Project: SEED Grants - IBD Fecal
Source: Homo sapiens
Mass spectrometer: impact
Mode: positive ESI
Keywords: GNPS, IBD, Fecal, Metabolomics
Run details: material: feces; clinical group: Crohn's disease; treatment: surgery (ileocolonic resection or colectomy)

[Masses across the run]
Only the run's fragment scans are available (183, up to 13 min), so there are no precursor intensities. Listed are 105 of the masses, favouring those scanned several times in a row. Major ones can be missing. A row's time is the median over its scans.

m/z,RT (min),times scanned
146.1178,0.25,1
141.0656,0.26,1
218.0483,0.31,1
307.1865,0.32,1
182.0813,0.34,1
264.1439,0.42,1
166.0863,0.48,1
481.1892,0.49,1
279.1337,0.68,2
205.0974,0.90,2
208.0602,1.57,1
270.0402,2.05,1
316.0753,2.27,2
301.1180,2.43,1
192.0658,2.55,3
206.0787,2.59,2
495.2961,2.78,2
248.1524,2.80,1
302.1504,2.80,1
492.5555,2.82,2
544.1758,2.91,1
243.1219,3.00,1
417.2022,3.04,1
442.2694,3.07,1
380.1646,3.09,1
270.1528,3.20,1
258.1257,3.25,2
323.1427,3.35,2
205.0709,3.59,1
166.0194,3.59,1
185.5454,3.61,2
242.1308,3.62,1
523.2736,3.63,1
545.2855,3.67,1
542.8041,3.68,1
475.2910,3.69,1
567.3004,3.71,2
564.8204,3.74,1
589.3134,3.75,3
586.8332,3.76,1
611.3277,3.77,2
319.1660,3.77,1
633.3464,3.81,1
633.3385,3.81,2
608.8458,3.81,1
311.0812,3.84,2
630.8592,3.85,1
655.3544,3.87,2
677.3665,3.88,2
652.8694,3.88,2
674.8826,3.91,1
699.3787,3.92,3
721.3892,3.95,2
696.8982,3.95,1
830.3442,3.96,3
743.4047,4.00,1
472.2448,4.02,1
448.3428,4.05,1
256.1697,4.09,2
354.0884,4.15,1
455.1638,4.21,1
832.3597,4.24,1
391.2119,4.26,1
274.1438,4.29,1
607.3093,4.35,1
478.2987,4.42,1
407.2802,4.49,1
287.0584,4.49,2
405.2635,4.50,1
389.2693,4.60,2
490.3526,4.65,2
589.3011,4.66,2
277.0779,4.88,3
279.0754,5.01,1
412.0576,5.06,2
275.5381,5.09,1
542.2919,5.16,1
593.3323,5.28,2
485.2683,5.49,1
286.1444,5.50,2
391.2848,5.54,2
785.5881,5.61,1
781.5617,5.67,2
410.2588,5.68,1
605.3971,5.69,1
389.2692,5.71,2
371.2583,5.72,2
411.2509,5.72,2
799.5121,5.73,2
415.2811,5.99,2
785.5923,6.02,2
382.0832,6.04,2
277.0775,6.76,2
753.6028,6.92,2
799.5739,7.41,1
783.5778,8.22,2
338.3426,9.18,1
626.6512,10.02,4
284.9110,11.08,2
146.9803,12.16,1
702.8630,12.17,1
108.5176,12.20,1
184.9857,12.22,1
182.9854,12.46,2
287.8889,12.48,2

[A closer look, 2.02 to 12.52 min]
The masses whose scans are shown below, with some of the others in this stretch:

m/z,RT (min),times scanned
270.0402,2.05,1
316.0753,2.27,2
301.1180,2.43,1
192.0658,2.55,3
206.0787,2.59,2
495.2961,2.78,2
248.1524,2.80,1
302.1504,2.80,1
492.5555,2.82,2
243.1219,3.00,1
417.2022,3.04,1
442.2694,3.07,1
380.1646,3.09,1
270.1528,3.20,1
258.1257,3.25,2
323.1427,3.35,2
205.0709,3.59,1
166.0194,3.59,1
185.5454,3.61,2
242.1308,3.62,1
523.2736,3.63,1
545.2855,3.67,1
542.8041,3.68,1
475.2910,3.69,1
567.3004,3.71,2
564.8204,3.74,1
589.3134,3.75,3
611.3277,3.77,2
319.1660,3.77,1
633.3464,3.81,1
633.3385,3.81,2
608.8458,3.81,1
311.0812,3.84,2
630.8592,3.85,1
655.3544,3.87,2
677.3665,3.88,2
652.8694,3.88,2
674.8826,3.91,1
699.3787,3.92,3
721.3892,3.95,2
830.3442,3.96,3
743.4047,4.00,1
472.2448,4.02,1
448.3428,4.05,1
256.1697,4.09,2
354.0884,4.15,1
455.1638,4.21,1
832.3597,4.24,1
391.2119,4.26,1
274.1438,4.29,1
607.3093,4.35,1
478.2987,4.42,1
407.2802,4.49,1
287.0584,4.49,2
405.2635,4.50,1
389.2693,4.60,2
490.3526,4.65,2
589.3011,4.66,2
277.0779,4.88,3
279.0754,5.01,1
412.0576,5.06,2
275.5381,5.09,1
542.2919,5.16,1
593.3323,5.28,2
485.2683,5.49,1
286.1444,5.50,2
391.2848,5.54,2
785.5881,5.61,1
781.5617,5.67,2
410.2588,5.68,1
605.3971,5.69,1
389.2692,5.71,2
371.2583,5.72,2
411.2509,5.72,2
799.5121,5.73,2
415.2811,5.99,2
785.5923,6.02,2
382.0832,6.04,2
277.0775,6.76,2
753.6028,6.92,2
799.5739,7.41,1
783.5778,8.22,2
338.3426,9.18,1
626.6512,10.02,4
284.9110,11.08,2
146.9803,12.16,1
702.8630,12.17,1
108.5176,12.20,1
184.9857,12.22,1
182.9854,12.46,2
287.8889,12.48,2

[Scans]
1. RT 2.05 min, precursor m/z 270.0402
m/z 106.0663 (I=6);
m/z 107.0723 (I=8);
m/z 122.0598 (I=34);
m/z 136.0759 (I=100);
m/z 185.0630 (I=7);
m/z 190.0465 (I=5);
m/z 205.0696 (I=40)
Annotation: Likely formula C9H10F3NO3S ([M+H]+, ion C9H11F3NO3S+). (p = 0.87). Likely class: Pyridines and derivatives.
Candidates for C9H10F3NO3S [M+H]+, with the chance of each: Cc1c(OCC(F)(F)F)ccnc1CS(=O)O 0.48; none of these 0.52
Fragment ions: 190.0465: C8H7F3NO+ (loss of CH4O2S); 122.0598: C7H8NO+ (loss of C2H3F3O2S); 106.0663: C4H9FNO+ (loss of C5H2F2O2S)

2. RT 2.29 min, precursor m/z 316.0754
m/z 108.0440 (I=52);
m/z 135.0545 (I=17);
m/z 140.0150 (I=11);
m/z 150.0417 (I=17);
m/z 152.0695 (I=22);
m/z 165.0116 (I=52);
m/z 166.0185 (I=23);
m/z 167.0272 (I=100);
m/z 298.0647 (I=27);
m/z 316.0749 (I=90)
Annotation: Likely formula C15H13N3O3S ([M+H]+, ion C15H14N3O3S+). (p = 0.84).
Fragment ions: 316.0749: precursor; 298.0647: C15H12N3O2S+ (loss of H2O); 167.0272: C7H7N2OS+ (loss of C8H7NO2); 166.0185: C7H6N2OS+•; 165.0116: C7H5N2OS+ (loss of C8H9NO2); 152.0695: C8H10NO2+ (loss of C7H4N2OS); 150.0417: C7H6N2O2+•; 135.0545: C7H7N2O+ (loss of C8H7NO2S); 108.0440: C6H6NO+

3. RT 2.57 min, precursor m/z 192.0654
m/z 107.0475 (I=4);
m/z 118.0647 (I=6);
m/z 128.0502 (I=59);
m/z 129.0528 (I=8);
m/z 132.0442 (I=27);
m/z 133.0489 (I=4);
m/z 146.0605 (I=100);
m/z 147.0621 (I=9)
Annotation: Likely formula C10H9NO3 ([M+H]+, ion C10H10NO3+). This scan alone may not settle the call. (p = 0.82).
Candidates for C10H9NO3 [M+H]+, with the chance of each: (2-oxo-2,3-dihydro-1H-indol-3-yl)acetic acid, O=C(O)CC1C(O)=Nc2ccccc21 0.12; 2-(5-hydroxy-2H-indol-3-yl)acetic acid, O=C(O)CC1=c2cc(O)ccc2=NC1 0.09; 2-hydroxyimino-6-methoxy-3H-inden-1-one, COc1ccc2c(c1)C(=O)C(=NO)C2 0.04; none of these 0.75
Fragment ions: 146.0605: C9H8NO+ (loss of CH2O2); 132.0442: C8H6NO+ (loss of C2H4O2); 128.0502: C9H6N+ (loss of CH2O2 + H2O); 118.0647: C8H8N+ (loss of C2H2O3)

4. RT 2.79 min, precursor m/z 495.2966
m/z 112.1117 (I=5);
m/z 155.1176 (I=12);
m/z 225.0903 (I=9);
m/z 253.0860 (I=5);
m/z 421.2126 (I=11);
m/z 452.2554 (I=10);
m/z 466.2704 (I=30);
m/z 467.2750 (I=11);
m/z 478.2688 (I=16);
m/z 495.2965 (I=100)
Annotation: Likely formula C28H38N4O4 ([M+H]+, ion C28H39N4O4+). (p = 0.76). Likely class: Macrolactams.
Candidates for C28H38N4O4 [M+H]+, with the chance of each: O=C1CC2NCCCNCCCCN(CCCN1)C(=O)CCc1ccc(O)c(c1)Oc1ccc2cc1 (in silico) 0.17; none of these 0.83
Fragment ions: 495.2965: precursor; 478.2688: C28H36N3O4+ (loss of NH3); 466.2704: C27H36N3O4+ (loss of CH3N); 452.2554: C26H34N3O4+ (loss of C2H5N); 421.2126: C25H29N2O4+ (loss of C3H10N2); 253.0860: C16H13O3+; 225.0903: C15H13O2+; 155.1176: C8H15N2O+; 112.1117: C7H14N+

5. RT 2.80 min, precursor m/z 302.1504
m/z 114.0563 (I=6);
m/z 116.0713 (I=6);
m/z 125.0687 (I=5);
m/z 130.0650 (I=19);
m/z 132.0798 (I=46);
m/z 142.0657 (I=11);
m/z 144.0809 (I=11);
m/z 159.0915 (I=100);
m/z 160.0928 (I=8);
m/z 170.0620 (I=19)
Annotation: [M+H]+ of C16H19N3O3; probably trp-pro, NC(Cc1c[nH]c2ccccc12)C(=O)N1CCCC1C(=O)O or a near isomer. (p = 0.85). Likely class: Carboxylic acids and derivatives.
Fragment ions: 159.0915: C10H11N2+ (loss of C6H9NO3); 144.0809: C10H10N+ (loss of C6H10N2O3); 142.0657: C10H8N+ (loss of C6H12N2O3); 132.0798: C9H10N+ (loss of C7H10N2O3); 130.0650: C9H8N+ (loss of C7H12N2O3); 116.0713: C5H10NO2+ (loss of C11H10N2O)

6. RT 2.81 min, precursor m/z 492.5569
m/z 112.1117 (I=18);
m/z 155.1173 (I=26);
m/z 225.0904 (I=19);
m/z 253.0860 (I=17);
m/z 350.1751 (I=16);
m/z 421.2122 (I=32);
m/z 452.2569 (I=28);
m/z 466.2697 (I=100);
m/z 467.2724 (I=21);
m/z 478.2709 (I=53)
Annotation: Small ions: 155.1173 C8H15N2O+, 112.1117 C7H14N+. No confident formula. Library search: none.

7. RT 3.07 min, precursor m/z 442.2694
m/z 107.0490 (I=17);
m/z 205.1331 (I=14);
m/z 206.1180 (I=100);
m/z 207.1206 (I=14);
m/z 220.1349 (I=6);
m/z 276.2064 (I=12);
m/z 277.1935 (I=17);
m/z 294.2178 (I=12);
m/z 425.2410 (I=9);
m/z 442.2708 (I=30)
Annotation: Likely formula C25H35N3O4 ([M+H]+, ion C25H36N3O4+). (p = 0.87). Likely class: Phenols.
Candidates for C25H35N3O4 [M+H]+, with the chance of each: NCCCCN(CCCNC(=O)CCc1ccc(O)cc1)C(=O)CCc1ccc(O)cc1 (in silico) 0.11; O=C(CCc1ccc(O)cc1)NCCCCNCCCNC(=O)CCc1ccc(O)cc1 (in silico) 0.05; none of these 0.84
Fragment ions: 442.2708: precursor; 294.2178: C16H28N3O2+ (loss of C9H8O2); 276.2064: C16H26N3O+ (loss of C9H10O3); 206.1180: C12H16NO2+; 205.1331: C12H17N2O+; 107.0490: C7H7O+

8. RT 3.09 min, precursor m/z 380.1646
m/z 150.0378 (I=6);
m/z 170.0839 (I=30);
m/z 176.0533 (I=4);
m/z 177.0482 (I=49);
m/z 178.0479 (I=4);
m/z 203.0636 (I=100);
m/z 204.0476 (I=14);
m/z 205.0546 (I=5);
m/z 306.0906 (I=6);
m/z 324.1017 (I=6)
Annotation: Candidate ion formulas, none certain: C18H26N3O4S+, score 0.17. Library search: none.

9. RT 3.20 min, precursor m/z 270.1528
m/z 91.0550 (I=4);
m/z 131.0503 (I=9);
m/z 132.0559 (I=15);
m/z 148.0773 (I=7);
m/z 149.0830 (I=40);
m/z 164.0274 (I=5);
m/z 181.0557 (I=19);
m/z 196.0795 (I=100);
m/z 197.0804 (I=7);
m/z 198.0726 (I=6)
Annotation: Candidate ion formulas, none certain: C14H24NO2S+, score 0.10. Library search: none.

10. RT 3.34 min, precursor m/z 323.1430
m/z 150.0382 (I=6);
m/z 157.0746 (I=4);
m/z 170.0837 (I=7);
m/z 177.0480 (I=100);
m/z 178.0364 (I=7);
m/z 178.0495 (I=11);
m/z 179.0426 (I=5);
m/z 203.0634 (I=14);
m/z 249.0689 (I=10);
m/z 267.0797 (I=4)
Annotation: Likely formula C16H22N2O3S ([M+H]+, ion C16H23N2O3S+). This scan alone may not settle the call. (p = 0.71).
Fragment ions: 249.0689: C12H13N2O2S+ (loss of C4H10O); 203.0634: C11H11N2S+ (loss of C5H12O3); 177.0480: C9H9N2S+ (loss of C7H14O3)

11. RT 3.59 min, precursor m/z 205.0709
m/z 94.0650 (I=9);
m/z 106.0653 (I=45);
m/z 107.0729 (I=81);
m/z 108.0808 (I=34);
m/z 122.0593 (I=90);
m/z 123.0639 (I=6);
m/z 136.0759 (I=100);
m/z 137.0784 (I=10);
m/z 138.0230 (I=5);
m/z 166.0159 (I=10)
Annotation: Small ions: 136.0759 C8H10NO+, 106.0653 C7H8N+, 94.0650 C6H8N+. Often a marker: 136.0759 (tyrosine immonium); isomers are possible. No confident formula. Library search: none.

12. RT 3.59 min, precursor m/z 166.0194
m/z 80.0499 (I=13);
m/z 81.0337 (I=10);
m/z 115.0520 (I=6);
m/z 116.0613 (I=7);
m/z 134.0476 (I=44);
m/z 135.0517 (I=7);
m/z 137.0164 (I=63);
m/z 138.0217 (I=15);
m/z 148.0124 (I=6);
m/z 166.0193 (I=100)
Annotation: No confident formula. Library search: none.

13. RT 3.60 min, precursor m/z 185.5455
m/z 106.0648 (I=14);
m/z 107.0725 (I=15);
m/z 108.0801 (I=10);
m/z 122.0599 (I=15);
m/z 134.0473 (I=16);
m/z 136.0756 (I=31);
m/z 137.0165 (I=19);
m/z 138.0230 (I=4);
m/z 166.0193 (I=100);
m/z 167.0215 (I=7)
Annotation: No confident formula. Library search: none.

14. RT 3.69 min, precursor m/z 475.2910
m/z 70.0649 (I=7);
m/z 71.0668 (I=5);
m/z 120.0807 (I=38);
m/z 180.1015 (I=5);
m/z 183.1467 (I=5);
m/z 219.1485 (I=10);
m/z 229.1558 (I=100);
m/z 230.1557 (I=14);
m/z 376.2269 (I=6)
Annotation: Composition C25H39N4O5+; not identified further. This scan alone may not settle the call.

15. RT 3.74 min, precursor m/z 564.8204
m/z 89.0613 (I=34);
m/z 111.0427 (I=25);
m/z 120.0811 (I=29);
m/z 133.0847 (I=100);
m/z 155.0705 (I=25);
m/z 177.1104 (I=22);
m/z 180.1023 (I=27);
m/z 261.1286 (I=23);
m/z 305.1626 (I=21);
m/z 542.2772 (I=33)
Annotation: Small ions: 155.0705 C8H11O3+, 120.0811 C8H10N+. Often a marker: 120.0811 (phenylalanine immonium); isomers are possible. No confident formula. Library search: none.

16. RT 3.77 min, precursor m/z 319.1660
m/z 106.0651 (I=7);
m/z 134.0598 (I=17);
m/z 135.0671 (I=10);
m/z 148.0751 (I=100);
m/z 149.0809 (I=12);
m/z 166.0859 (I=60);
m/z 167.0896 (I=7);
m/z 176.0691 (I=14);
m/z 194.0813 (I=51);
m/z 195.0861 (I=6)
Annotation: Likely formula C17H22N2O4 ([M+H]+, ion C17H23N2O4+). (p = 0.88).
Fragment ions: 194.0813: C10H12NO3+ (loss of C7H11NO); 166.0859: C9H12NO2+ (loss of C8H11NO2); 148.0751: C9H10NO+ (loss of C8H13NO3); 135.0671: C8H9NO+•; 134.0598: C8H8NO+ (loss of C9H15NO3); 106.0651: C7H8N+

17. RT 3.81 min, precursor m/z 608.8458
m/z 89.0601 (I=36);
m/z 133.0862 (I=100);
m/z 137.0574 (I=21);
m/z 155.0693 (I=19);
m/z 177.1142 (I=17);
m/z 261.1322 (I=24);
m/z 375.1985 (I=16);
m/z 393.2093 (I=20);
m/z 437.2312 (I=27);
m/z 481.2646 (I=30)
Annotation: Small ions: 133.0862 C6H13O3+, 89.0601 C4H9O2+. Often a marker: 133.0862 (polyethylene glycol unit), 89.0601 (polyethylene glycol unit); isomers are possible. No confident formula. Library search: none.

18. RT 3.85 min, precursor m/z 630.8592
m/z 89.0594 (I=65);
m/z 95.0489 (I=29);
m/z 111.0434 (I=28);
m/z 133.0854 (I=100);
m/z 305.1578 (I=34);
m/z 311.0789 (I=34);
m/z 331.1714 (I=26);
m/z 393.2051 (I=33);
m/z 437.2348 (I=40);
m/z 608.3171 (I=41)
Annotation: Small ions: 133.0854 C6H13O3+, 95.0489 C6H7O+, 89.0594 C4H9O2+. Often a marker: 133.0854 (polyethylene glycol unit), 89.0594 (polyethylene glycol unit); isomers are possible. No confident formula. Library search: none.

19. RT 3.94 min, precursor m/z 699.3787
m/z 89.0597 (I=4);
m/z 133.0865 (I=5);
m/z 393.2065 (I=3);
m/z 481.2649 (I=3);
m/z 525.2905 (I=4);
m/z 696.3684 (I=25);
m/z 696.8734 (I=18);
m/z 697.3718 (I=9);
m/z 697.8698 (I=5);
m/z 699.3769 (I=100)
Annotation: Small ions: 89.0597 C4H9O2+. No confident formula. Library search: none.

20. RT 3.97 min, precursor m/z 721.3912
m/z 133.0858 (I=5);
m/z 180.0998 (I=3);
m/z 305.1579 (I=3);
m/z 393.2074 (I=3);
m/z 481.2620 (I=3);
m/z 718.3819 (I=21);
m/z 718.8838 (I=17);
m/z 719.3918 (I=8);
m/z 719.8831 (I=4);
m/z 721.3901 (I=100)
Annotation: Small ions: 133.0858 C6H13O3+. Often a marker: 133.0858 (polyethylene glycol unit); isomers are possible. No confident formula. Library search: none.

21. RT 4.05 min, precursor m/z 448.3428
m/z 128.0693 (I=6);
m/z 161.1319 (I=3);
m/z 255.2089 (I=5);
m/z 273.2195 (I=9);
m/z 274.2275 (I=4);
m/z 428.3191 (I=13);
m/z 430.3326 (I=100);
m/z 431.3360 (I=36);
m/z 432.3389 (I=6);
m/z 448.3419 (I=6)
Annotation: Composition C27H46NO4+; not identified further. (p = 0.98). Likely class: Steroids and steroid derivatives. This scan alone may not settle the call.
Fragment ions: 448.3419: precursor; 430.3326: C27H44NO3+ (loss of H2O)

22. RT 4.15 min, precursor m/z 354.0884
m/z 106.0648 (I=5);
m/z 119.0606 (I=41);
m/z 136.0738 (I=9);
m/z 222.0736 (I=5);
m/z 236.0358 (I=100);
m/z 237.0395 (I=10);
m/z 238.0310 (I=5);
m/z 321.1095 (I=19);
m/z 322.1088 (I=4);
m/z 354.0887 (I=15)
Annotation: [M+H]+ of C16H14F3N3OS, probably Cc1c(OCC(F)(F)F)ccnc1CSc1nc2ccccc2[nH]1. (p = 0.82). Likely class: Benzimidazoles.
Candidates for C16H14F3N3OS [M+H]+, with the chance of each: Cc1c(OCC(F)(F)F)ccnc1CSc1nc2ccccc2[nH]1 0.82; none of these 0.18
Fragment ions: 354.0887: precursor; 236.0358: C9H9F3NOS+ from *SCc1nccc(OCC(F)(F)F)c1C; 222.0736: C12H13FNS+ (loss of C4H2F2N2O); 106.0648: C7H8N+

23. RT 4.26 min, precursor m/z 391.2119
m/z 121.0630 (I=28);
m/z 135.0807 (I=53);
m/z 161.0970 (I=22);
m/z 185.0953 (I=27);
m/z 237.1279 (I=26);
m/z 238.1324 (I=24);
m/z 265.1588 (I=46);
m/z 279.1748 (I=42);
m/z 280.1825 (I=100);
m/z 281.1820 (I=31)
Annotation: Small ions: 135.0807 C9H11O+. No confident formula. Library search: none.

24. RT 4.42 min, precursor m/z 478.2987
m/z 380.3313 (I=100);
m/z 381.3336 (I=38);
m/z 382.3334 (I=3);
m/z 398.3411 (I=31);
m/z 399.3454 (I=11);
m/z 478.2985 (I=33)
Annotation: Ion formula probably C27H44NO4S+. (p = 0.63). Likely class: Steroids and steroid derivatives.
Fragment ions: 478.2985: precursor; 398.3411: C27H44NO+ (loss of SO3); 380.3313: C27H42N+ (loss of H2O4S)

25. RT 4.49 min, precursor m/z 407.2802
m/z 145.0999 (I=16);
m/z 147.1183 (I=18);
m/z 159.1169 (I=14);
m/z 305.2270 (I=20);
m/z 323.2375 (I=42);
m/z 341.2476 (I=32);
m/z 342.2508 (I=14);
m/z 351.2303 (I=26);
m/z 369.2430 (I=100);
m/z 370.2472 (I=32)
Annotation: Ion formula probably C24H39O5+. This scan alone may not settle the call.

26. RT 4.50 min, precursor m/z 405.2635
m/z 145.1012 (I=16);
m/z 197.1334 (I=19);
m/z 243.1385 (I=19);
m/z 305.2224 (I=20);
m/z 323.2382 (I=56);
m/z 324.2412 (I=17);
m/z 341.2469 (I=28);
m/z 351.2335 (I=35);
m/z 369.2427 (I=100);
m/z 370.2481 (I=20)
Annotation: Likely formula C24H36O5 ([M+H]+, ion C24H37O5+). (p = 0.94). Likely class: Steroids and steroid derivatives.
Candidates for C24H36O5 [M+H]+, with the chance of each: 7beta-hydroxy-3,12-dioxo-5beta-cholan-24-oate, CC(CCC(=O)O)C1CCC2C3C(O)CC4CC(=O)CCC4(C)C3CC(=O)C12C 0.09; 3alpha-Hydroxy-11,12-dioxo-5beta-cholan-24-oic Acid, CC(CCC(=O)O)C1CCC2C3CCC4CC(O)CCC4(C)C3C(=O)C(=O)C12C 0.04; none of these 0.87
Fragment ions: 369.2427: C24H33O3+ (loss of 2 H2O); 341.2469: C23H33O2+ (loss of CH2O2 + H2O); 243.1385: C16H19O2+ (loss of C8H18O3); 145.1012: C11H13+

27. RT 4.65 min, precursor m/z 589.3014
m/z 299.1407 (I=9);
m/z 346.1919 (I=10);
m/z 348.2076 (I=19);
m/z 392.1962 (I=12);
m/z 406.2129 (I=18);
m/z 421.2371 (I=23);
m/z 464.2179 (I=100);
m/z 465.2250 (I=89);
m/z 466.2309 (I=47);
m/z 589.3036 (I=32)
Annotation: Likely formula C33H40N4O6 ([M+H]+, ion C33H41N4O6+). (p = 0.87). Likely class: Tetrapyrroles and derivatives.
Candidates for C33H40N4O6 [M+H]+, with the chance of each: CC=C1C(=CC2=NC(=Cc3[nH]c(CC4NC(=O)C(CC)=C4C)c(C)c3CCC(=O)O)C(CCC(=O)O)=C2C)NC(=O)C1C (in silico) 0.13; none of these 0.87
Fragment ions: 589.3036: precursor; 464.2179: C26H30N3O5+ (loss of C7H11NO); 406.2129: C24H28N3O3+ (loss of C9H13NO3); 392.1962: C23H26N3O3+ (loss of C10H15NO3); 348.2076: C22H26N3O+; 346.1919: C22H24N3O+

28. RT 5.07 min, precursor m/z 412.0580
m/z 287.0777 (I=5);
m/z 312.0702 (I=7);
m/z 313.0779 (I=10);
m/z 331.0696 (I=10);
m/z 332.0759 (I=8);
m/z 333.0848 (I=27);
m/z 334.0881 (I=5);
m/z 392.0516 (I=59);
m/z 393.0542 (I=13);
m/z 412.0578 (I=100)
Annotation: [M+H]+ of C17H12F3N3O4S, probably Carboxylic acid celecoxib, NS(=O)(=O)c1ccc(-n2nc(C(F)(F)F)cc2-c2ccc(C(=O)O)cc2)cc1. (p = 0.82). Likely class: Azoles.
Candidates for C17H12F3N3O4S [M+H]+, with the chance of each: Carboxylic acid celecoxib, NS(=O)(=O)c1ccc(-n2nc(C(F)(F)F)cc2-c2ccc(C(=O)O)cc2)cc1 0.82; none of these 0.18
Fragment ions: 412.0578: precursor; 392.0516: C17H12F2N3O4S+ (loss of HF); 333.0848: C17H12F3N2O2+ from *c1ccc(-n2nc(C(F)(F)F)cc2-c2ccc(C(=O)O)cc2)cc1; 332.0759: C17H11F3N2O2+•; 313.0779: C17H11F2N2O2+ (loss of H2FNO2S); 287.0777: C16H10F3N2+ (loss of CH3NO4S)

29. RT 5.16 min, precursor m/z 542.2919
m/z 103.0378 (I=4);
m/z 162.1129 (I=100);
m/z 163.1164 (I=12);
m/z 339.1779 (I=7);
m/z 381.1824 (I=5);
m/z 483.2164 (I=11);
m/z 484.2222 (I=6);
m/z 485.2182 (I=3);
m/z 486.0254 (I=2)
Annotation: Mass differences fit C3H9N to 483.2164. Small ions: 162.1129 C7H16NO3+. No confident formula. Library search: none.

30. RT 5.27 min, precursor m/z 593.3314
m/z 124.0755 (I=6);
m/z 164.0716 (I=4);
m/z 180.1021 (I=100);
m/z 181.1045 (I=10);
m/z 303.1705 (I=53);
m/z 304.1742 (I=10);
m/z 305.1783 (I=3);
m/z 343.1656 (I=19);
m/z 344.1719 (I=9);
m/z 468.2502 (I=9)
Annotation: Tentatively Urobilinogen, CCC1=C(C)C(Cc2[nH]c(Cc3[nH]c(CC4NC(=O)C(C)=C4CC)c(C)c3CCC(=O)O)c(CCC(=O)O)c2C)NC1=O (C33H44N4O6, [M+H]+). (p = 0.69). Likely class: Tetrapyrroles and derivatives.
Candidates for C33H44N4O6 [M+H]+, with the chance of each: Urobilinogen, CCC1=C(C)C(Cc2[nH]c(Cc3[nH]c(CC4NC(=O)C(C)=C4CC)c(C)c3CCC(=O)O)c(CCC(=O)O)c2C)NC1=O 0.69; CCC1=C(C)C(Cc2[nH]c(Cc3[nH]c(CC4NC(=O)C(CC)=C4C)c(C)c3CCC(=O)O)c(CCC(=O)O)c2C)NC1=O 0.06; none of these 0.25
Fragment ions: 343.1656: C19H23N2O4+; 303.1705: C17H23N2O3+; 180.1021: C10H14NO2+; 124.0755: C7H10NO+

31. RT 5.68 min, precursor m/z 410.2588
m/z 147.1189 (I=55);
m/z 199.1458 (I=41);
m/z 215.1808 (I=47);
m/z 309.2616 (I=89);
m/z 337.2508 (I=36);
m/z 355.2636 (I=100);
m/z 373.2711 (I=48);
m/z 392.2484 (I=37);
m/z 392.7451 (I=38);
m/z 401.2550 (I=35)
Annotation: Mass differences fit H2O to 392.2484. No confident formula. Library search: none.

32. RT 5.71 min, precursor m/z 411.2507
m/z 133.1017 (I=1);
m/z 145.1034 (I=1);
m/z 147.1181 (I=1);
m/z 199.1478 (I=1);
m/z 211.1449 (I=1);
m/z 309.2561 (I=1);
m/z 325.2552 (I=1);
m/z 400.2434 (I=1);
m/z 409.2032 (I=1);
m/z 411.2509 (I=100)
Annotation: Ion formula probably C24H36NaO4+.

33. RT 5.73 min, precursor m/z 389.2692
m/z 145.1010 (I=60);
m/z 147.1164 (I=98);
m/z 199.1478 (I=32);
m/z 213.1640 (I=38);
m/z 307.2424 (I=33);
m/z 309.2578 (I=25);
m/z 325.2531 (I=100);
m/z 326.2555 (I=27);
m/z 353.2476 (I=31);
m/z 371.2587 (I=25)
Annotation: Tentatively 3,12-Diketocholanic acid, CC(CCC(=O)O)C1CCC2C3CCC4CC(=O)CCC4(C)C3CC(=O)C12C (C24H36O4, [M+H]+). (p = 0.69). Likely class: Steroids and steroid derivatives.
Candidates for C24H36O4 [M+H]+, with the chance of each: 3,12-Diketocholanic acid, CC(CCC(=O)O)C1CCC2C3CCC4CC(=O)CCC4(C)C3CC(=O)C12C 0.69; 7,12-Dioxo-5beta-cholan-24-oic acid, CC(CCC(=O)O)C1CCC2C3C(=O)CC4CCCCC4(C)C3CC(=O)C12C 0.03; none of these 0.28
Fragment ions: 371.2587: C24H35O3+ (loss of H2O); 353.2476: C24H33O2+ (loss of 2 H2O); 325.2531: C23H33O+ (loss of CH2O2 + H2O); 309.2578: C23H33+ (loss of CH4O4); 307.2424: C23H31+; 213.1640: C16H21+ (loss of C8H16O4); 199.1478: C15H19+ (loss of C9H18O4); 147.1164: C11H15+; 145.1010: C11H13+

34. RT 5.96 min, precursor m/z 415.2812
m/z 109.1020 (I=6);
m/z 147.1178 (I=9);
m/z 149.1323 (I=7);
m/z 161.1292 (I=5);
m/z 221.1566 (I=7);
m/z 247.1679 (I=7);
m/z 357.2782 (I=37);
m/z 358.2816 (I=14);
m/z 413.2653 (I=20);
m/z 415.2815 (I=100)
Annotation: [M+Na]+ of C24H40O4; probably Deoxycholic acid, CC(CCC(=O)O)C1CCC2C3CCC4CC(O)CCC4(C)C3CC(O)C12C or a near isomer. (p = 0.86). Likely class: Steroids and steroid derivatives.
Candidates for C24H40O4 [M+Na]+, with the chance of each: Deoxycholic acid, CC(CCC(=O)O)C1CCC2C3CCC4CC(O)CCC4(C)C3CC(O)C12C 0.38; ChenoDeoxyCholic acid, CC(CCC(=O)O)C1CCC2C3C(O)CC4CC(O)CCC4(C)C3CCC12C 0.08; CC(CCC(=O)O)C1CCC2C3CCC4CC(O)CCC4(C)C3C(O)CC12C 0.06; 1beta,3alpha-Dihydroxy-5beta-cholan-24-oic Acid, CC(CCC(=O)O)C1CCC2C3CCC4CC(O)CC(O)C4(C)C3CCC12C 0.04; Avideoxycholic acid, CC(CCC(=O)O)C1C(O)CC2C3CCC4CC(O)CCC4(C)C3CCC21C 0.03; none of these 0.41
Fragment ions: 415.2815: precursor; 357.2782: C24H37O2+; 149.1323: C11H17+; 109.1020: C8H13+

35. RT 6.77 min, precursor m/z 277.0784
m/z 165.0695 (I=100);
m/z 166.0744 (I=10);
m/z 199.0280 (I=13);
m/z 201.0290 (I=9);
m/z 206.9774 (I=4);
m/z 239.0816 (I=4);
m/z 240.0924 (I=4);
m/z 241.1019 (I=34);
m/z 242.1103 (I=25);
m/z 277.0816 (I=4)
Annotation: [M+H-H2O]+ of C19H15ClO; a weak lead is (2-Chlorophenyl)diphenylmethanol, OC(c1ccccc1)(c1ccccc1)c1ccccc1Cl or something close to it. (p = 0.52). Likely class: Triphenyl compounds.
Candidates for C19H15ClO [M+H-H2O]+, with the chance of each: (2-Chlorophenyl)diphenylmethanol, OC(c1ccccc1)(c1ccccc1)c1ccccc1Cl 0.44; none of these 0.56
Fragment ions: 241.1019: C19H13+ (loss of HCl); 165.0695: C13H9+ (loss of C6H5Cl)

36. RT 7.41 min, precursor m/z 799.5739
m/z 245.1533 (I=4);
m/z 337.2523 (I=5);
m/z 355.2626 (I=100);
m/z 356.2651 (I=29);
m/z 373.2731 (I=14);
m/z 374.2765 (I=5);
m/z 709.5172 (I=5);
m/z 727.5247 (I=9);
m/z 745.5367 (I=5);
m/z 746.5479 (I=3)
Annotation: [M+H]+ of C48H78O9; a weak lead is CC(CCC(=O)OC1CCC2(C)C(C1)CC(O)C1C2CC(O)C2(C)C(C(C)CCC(=O)O)CCC12)C1CCC2C3C(O)CC4CC(O)CCC4(C)C3CC(O)C12C or something close to it. (p = 0.51).
Candidates for C48H78O9 [M+H]+, with the chance of each: CC(CCC(=O)OC1CCC2(C)C(C1)CC(O)C1C2CC(O)C2(C)C(C(C)CCC(=O)O)CCC12)C1CCC2C3C(O)CC4CC(O)CCC4(C)C3CC(O)C12C 0.22; CC(CCC(=O)OC(=O)CCC(C)C1CCC2C3C(O)CC4CC(O)CCC4(C)C3CC(O)C12C)C1CCC2C3C(O)CC4CC(O)CCC4(C)C3CC(O)C12C 0.22; none of these 0.56
Fragment ions: 745.5367: C48H73O6+ (loss of 3 H2O); 709.5172: C48H69O4+; 373.2731: C24H37O3+; 355.2626: C24H35O2+; 337.2523: C24H33O+

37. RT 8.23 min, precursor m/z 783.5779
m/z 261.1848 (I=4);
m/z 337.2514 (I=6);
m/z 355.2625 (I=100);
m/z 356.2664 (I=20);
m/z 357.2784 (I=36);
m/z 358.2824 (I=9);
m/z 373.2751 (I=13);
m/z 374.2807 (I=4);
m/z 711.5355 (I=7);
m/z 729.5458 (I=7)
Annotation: [M+H]+ of C48H78O8; a weak lead is CC(CCC(=O)O)C1CCC2C3C(O)CC4CC(OC(=O)CCC(C)C5CCC6C7C(O)CC8CC(O)CCC8(C)C7CC(O)C56C)CCC4(C)C3CCC12C or something close to it. (p = 0.51).
Candidates for C48H78O8 [M+H]+, with the chance of each: CC(CCC(=O)O)C1CCC2C3C(O)CC4CC(OC(=O)CCC(C)C5CCC6C7C(O)CC8CC(O)CCC8(C)C7CC(O)C56C)CCC4(C)C3CCC12C 0.25; CC(CCC(=O)OC1CCC2(C)C(C1)CC(O)C1C2CC(O)C2(C)C(C(C)CCC(=O)O)CCC12)C1CCC2C3CCC4CC(O)CCC4(C)C3CC(O)C12C 0.12; CC(CCC(=O)OC1CCC2(C)C(C1)CC(O)C1C2CC(O)C2(C)C(C(C)CCC(=O)O)CCC12)C1CCC2C3C(O)CC4CC(O)CCC4(C)C3CCC12C 0.07; none of these 0.56
Fragment ions: 729.5458: C48H73O5+ (loss of 3 H2O); 711.5355: C48H71O4+; 357.2784: C24H37O2+; 355.2625: C24H35O2+; 337.2514: C24H33O+

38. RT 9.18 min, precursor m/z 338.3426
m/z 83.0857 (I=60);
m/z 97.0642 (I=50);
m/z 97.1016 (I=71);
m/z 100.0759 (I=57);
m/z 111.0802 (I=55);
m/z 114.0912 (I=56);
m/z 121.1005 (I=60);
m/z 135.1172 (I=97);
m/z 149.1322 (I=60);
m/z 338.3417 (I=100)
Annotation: Likely formula C22H43NO ([M+H]+, ion C22H44NO+). (p = 0.97). Likely class: Fatty Acyls.
Fragment ions: 338.3417: precursor; 149.1322: C11H17+; 135.1172: C10H15+; 121.1005: C9H13+; 114.0912: C6H12NO+; 111.0802: C7H11O+; 100.0759: C5H10NO+; 97.1016: C7H13+; 97.0642: C6H9O+; 83.0857: C6H11+

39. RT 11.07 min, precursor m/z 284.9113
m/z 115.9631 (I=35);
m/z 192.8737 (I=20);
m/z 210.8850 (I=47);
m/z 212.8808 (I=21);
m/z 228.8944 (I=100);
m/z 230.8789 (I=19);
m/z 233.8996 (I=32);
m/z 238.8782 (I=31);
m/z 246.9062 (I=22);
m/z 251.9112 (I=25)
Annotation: Reads as inorganic or metal-containing ion. (p = 0.80)

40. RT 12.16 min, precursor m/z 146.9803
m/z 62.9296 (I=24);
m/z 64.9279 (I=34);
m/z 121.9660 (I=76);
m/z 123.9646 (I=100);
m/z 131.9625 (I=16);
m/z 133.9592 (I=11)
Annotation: Reads as inorganic or metal-containing ion. (p = 0.80)

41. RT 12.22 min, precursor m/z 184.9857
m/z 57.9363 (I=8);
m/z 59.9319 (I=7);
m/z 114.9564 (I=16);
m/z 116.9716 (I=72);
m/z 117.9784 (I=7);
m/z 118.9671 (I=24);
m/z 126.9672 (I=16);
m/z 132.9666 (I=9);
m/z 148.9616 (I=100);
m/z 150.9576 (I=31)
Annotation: Reads as inorganic or metal-containing ion. (p = 0.80)

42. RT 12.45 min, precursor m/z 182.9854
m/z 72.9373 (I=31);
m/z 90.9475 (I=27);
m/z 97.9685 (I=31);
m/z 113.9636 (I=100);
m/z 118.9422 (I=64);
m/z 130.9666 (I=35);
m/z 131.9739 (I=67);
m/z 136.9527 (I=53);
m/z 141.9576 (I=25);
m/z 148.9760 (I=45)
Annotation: Reads as inorganic or metal-containing ion. (p = 0.80)

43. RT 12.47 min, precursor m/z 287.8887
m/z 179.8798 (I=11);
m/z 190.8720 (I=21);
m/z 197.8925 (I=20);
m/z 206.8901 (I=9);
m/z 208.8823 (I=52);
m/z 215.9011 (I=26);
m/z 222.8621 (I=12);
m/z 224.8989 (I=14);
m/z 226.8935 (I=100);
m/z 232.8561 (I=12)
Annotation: Reads as inorganic or metal-containing ion. (p = 0.80)

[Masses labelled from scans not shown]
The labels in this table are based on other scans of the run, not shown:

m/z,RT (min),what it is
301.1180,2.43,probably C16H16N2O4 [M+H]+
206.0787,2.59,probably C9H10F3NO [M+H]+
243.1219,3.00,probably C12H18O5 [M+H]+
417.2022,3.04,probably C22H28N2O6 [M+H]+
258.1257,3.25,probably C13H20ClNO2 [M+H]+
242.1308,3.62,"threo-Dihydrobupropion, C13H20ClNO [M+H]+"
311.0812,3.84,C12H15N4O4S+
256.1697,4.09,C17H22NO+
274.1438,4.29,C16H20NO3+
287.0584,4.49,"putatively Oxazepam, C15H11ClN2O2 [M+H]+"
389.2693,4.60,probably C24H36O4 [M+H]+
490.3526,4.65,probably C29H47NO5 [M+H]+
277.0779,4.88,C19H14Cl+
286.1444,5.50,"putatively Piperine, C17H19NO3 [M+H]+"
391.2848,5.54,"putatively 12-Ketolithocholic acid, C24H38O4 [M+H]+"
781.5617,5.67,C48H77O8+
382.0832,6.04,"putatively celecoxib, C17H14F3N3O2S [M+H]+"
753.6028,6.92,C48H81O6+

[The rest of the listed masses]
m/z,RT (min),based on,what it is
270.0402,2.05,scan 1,probably C9H10F3NO3S [M+H]+
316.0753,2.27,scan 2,probably C15H13N3O3S [M+H]+
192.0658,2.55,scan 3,probably C10H9NO3 [M+H]+
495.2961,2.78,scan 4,probably C28H38N4O4 [M+H]+
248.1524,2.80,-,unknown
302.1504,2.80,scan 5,"likely trp-pro or an isomer, C16H19N3O3 [M+H]+"
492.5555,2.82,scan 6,unknown
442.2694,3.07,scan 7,probably C25H35N3O4 [M+H]+
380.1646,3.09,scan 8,unknown
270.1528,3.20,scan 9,unknown
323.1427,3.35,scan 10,probably C16H22N2O3S [M+H]+
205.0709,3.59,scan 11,unknown
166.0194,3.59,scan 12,unknown
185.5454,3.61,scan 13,unknown
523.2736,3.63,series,"probably an ethoxylated polymer, in a series with steps of C2H4O"
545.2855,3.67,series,"probably an ethoxylated polymer, in a series with steps of C2H4O"
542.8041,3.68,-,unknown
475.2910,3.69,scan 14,probably C25H39N4O5+
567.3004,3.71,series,"probably an ethoxylated polymer, in a series with steps of C2H4O"
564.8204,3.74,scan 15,unknown
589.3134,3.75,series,"probably an ethoxylated polymer, in a series with steps of C2H4O"
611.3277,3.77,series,"probably an ethoxylated polymer, in a series with steps of C2H4O"
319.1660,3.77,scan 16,probably C17H22N2O4 [M+H]+
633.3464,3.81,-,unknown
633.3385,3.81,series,"probably an ethoxylated polymer, in a series with steps of C2H4O"
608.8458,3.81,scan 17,unknown
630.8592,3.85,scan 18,unknown
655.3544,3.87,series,"probably an ethoxylated polymer, in a series with steps of C2H4O"
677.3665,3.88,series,"probably an ethoxylated polymer, in a series with steps of C2H4O"
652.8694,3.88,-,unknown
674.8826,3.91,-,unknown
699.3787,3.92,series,"probably an ethoxylated polymer, in a series with steps of C2H4O"
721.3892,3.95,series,"probably an ethoxylated polymer, in a series with steps of C2H4O"
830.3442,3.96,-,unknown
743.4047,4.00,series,"probably an ethoxylated polymer, in a series with steps of C2H4O"
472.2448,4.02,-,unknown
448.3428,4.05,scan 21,probably C27H46NO4+
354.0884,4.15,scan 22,"likely Cc1c(OCC(F)(F)F)ccnc1CSc1nc2ccccc2[nH]1, C16H14F3N3OS [M+H]+"
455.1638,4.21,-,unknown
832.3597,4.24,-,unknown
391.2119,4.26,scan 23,unknown
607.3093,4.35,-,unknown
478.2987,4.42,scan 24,tentatively C27H44NO4S+
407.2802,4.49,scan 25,tentatively C24H39O5+
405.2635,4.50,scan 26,probably C24H36O5 [M+H]+
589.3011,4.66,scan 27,probably C33H40N4O6 [M+H]+
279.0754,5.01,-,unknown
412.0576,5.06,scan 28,"likely Carboxylic acid celecoxib, C17H12F3N3O4S [M+H]+"
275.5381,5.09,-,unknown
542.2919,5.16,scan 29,unknown
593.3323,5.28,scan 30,"tentatively Urobilinogen, C33H44N4O6 [M+H]+"
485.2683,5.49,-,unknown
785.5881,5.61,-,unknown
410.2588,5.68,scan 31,unknown
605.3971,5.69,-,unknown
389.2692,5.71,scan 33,"tentatively 3,12-Diketocholanic acid, C24H36O4 [M+H]+"
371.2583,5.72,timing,"probably [M+H-H2O]+ of the molecule that gives 389.2692 (tentatively 3,12-Diketocholanic acid)"
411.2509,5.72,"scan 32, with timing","probably [M+Na]+ of the molecule that gives 389.2692 (tentatively 3,12-Diketocholanic acid)"
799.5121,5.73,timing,"probably [2M+Na]+ of the molecule that gives 389.2692 (tentatively 3,12-Diketocholanic acid)"
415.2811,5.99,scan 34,"likely Deoxycholic acid or an isomer, C24H40O4 [M+Na]+"
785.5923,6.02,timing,probably [2M+H]+ of the molecule that gives 415.2811 (likely Deoxycholic acid or an isomer)
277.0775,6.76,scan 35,"tentatively (2-Chlorophenyl)diphenylmethanol or an isomer, C19H15ClO [M+H-H2O]+"
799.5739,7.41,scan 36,"tentatively CC(CCC(=O)OC1CCC2(C)C(C1)CC(O)C1C2CC(O)C2(C)C(C(C)CCC(=O)O)CCC12)C1CCC2C3C(O)CC4CC(O)CCC4(C)C3CC(O)C12C or an isomer, C48H78O9 [M+H]+"
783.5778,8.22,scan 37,"tentatively CC(CCC(=O)O)C1CCC2C3C(O)CC4CC(OC(=O)CCC(C)C5CCC6C7C(O)CC8CC(O)CCC8(C)C7CC(O)C56C)CCC4(C)C3CCC12C or an isomer, C48H78O8 [M+H]+"
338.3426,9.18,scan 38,probably C22H43NO [M+H]+
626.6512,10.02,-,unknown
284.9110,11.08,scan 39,probably an inorganic or metal-containing ion
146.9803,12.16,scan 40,probably an inorganic or metal-containing ion
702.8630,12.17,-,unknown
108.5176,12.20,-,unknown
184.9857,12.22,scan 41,probably an inorganic or metal-containing ion
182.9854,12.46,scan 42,probably an inorganic or metal-containing ion
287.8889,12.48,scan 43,probably an inorganic or metal-containing ion

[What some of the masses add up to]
- At 5.71 min, 4 masses probably come from one molecule, tentatively 3,12-Diketocholanic acid (C24H36O4): 389.2692 [M+H]+, 411.2509 [M+Na]+, 371.2583 [M+H-H2O]+ and 799.5121 [2M+Na]+.
- At 5.99 min, 2 masses probably come from one molecule, likely Deoxycholic acid or an isomer (C24H40O4): 415.2811 [M+Na]+ and 785.5923 [2M+H]+.